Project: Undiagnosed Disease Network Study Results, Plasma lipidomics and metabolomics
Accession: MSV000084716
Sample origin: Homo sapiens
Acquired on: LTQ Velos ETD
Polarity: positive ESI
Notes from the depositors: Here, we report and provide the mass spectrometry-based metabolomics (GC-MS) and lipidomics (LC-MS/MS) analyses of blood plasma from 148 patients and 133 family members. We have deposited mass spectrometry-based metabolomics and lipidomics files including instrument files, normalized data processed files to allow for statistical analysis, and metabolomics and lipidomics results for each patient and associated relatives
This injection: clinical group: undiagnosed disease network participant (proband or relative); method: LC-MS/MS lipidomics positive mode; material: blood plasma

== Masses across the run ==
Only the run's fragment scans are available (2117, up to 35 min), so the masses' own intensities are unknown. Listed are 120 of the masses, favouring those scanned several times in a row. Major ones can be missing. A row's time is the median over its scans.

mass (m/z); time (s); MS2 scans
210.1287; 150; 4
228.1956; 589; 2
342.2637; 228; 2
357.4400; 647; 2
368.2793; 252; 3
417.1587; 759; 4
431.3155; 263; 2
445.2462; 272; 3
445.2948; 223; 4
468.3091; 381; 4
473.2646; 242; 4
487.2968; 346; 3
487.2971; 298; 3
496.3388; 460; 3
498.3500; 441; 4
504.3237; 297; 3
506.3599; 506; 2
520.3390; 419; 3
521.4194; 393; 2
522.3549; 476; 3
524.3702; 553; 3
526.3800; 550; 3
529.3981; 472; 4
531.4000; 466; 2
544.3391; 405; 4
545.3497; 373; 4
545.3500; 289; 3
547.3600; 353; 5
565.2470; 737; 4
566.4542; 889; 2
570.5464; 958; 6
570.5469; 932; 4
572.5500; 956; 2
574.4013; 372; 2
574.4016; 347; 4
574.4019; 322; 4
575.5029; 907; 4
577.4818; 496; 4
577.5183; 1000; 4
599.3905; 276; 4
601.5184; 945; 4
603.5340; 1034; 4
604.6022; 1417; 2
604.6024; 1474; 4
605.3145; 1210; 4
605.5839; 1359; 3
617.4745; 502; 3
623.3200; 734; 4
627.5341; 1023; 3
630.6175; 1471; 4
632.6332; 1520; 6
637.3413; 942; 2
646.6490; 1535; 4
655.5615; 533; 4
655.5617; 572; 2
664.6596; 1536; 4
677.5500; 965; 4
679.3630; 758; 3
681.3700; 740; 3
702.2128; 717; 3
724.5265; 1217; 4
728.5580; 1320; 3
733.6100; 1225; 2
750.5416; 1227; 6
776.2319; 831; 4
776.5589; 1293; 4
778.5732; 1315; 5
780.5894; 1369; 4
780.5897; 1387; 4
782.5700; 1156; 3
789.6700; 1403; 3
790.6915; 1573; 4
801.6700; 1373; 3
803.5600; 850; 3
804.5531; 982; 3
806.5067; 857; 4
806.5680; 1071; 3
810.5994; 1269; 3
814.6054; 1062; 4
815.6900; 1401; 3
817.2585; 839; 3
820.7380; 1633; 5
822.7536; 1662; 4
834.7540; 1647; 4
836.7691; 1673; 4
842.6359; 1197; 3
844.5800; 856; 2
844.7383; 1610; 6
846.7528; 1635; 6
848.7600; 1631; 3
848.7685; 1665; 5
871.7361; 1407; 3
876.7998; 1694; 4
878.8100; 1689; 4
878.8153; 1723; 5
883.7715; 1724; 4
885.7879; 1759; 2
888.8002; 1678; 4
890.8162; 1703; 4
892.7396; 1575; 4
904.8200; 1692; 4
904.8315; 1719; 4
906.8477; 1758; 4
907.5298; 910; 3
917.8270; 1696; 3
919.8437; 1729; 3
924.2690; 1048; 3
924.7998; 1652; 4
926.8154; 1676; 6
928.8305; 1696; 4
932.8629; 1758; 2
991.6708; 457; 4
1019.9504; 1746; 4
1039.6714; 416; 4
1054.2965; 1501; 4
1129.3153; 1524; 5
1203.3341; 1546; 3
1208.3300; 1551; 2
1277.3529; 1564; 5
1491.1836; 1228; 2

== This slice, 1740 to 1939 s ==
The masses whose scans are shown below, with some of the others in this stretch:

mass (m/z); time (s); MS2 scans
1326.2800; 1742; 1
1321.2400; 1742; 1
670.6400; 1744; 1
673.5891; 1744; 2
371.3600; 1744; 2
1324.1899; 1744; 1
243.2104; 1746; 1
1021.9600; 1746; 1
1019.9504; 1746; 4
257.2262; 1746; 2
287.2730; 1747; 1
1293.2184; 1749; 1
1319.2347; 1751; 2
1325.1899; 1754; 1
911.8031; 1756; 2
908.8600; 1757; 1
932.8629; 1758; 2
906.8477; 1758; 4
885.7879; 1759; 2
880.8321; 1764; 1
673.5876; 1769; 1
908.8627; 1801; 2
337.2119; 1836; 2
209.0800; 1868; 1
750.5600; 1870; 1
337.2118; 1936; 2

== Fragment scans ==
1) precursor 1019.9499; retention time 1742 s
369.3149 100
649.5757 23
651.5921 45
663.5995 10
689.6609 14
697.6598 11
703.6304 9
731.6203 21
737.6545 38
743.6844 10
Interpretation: Best ion formula, uncertain: C72H123O2+. A better scan would help confirm this.

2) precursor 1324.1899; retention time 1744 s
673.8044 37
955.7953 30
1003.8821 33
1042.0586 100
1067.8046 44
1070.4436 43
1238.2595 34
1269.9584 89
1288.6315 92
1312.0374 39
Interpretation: Best ion formula, uncertain: C90H156NaO4+. This ion alone may not settle the call.

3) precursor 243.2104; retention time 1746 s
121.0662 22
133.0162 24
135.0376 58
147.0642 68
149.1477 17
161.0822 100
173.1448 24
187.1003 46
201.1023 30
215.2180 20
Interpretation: The ion is C18H27+. A better scan would help confirm this. Much of the strong signal is not assigned to this ion.

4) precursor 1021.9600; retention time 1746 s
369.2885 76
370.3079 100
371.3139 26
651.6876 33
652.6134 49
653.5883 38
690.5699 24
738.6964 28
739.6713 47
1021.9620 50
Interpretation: Best ion formula, uncertain: C72H123O2+. The selected precursor is its M+2 isotope peak.

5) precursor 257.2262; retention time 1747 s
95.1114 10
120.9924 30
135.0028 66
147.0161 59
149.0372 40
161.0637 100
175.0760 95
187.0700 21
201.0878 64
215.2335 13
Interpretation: The ion is C19H29+. A better scan would help confirm this. Much of the strong signal is not assigned to this ion.

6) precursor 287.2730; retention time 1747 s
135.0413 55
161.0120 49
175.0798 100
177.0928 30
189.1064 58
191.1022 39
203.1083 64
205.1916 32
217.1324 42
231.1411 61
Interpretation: The ion is C21H35+. A better scan would help confirm this. Much of the strong signal is not assigned to this ion.

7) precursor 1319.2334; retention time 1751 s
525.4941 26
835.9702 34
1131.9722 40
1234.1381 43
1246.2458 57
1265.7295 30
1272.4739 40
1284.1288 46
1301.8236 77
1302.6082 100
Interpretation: The ion is C90H160NO4+. This ion alone may not settle the call. Much of the strong signal is not assigned to this ion.

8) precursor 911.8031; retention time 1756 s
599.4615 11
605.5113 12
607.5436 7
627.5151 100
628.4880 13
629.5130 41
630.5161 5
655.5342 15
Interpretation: Best ion formula, uncertain: C57H108NaO6+. This ion alone may not settle the call.

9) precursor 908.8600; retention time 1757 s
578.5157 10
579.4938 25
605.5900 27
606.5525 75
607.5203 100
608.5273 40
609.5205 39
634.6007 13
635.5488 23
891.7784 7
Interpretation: Best ion formula, uncertain: C57H114NO6+. A better scan would help confirm this. Much of the strong signal is not assigned to this ion.

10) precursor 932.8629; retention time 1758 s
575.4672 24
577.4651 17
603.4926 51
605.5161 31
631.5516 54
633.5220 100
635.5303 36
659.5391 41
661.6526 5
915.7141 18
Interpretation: Best ion formula, uncertain: C59H114NO6+. Much of the strong signal is not assigned to this ion.

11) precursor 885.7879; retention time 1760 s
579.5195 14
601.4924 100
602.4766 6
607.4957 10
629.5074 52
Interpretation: The ion is C55H106NaO6+. This ion alone may not settle the call. Much of the strong signal is not assigned to this ion.

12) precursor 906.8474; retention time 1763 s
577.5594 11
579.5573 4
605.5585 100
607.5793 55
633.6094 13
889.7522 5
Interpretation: The ion is C57H112NO6+. A better scan would help confirm this.

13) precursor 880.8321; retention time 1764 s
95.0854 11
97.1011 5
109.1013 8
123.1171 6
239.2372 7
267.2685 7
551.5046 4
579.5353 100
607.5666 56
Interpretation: triacylglycerol; TG 52:0; C55H106O6; [M+NH4]+. Sum composition; the individual chains are not resolved.
Peak assignments: 607.5666 C39H75O4+; 579.5353 C37H71O4+; 551.5046 C35H67O4+; 267.2685 C18H35O+; 239.2372 C16H31O+; 123.1171 C9H15+; 109.1013 C8H13+; 97.1011 C7H13+; 95.0854 C7H11+

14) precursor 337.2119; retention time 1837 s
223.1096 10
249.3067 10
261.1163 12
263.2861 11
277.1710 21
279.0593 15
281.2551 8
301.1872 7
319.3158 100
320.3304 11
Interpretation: Best ion formula, uncertain: C18H29N2O4+. A better scan would help confirm this. Much of the strong signal is not assigned to this ion.

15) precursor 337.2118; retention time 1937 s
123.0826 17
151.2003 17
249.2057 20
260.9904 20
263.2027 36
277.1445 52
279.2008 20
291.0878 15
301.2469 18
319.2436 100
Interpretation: Best ion formula, uncertain: C18H29N2O4+. Much of the strong signal is not assigned to this ion.

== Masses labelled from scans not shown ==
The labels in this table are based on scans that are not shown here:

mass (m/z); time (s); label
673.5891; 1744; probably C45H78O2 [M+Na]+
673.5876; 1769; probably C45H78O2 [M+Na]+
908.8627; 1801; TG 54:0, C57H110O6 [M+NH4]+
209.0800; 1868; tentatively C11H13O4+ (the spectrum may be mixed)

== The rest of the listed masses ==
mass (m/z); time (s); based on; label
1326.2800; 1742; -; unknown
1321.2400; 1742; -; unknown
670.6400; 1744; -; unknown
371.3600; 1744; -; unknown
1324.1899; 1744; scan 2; tentatively C90H156NaO4+
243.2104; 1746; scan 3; probably C18H27+ (the spectrum may be mixed)
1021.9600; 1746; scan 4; perhaps an isotope peak of C72H123O2+
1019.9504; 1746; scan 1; tentatively C72H123O2+
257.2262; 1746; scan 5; probably C19H29+ (the spectrum may be mixed)
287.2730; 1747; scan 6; probably C21H35+ (the spectrum may be mixed)
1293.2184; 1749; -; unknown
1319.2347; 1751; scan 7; probably C90H160NO4+ (the spectrum may be mixed)
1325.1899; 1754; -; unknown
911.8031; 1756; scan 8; tentatively C57H108NaO6+
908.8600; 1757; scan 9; tentatively C57H114NO6+ (the spectrum may be mixed)
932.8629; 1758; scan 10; tentatively C59H114NO6+ (the spectrum may be mixed)
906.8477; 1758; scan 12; probably C57H112NO6+
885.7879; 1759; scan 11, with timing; probably [M+Na]+ of the molecule that gives 880.8321 (TG 52:0)
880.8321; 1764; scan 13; TG 52:0, C55H106O6 [M+NH4]+
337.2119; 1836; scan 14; tentatively C18H29N2O4+ (the spectrum may be mixed)
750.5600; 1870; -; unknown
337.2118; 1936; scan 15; tentatively C18H29N2O4+ (the spectrum may be mixed)

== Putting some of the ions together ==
- At 1764 s, 2 masses probably come from one molecule, TG 52:0 (C55H106O6): 880.8321 [M+NH4]+ and 885.7879 [M+Na]+.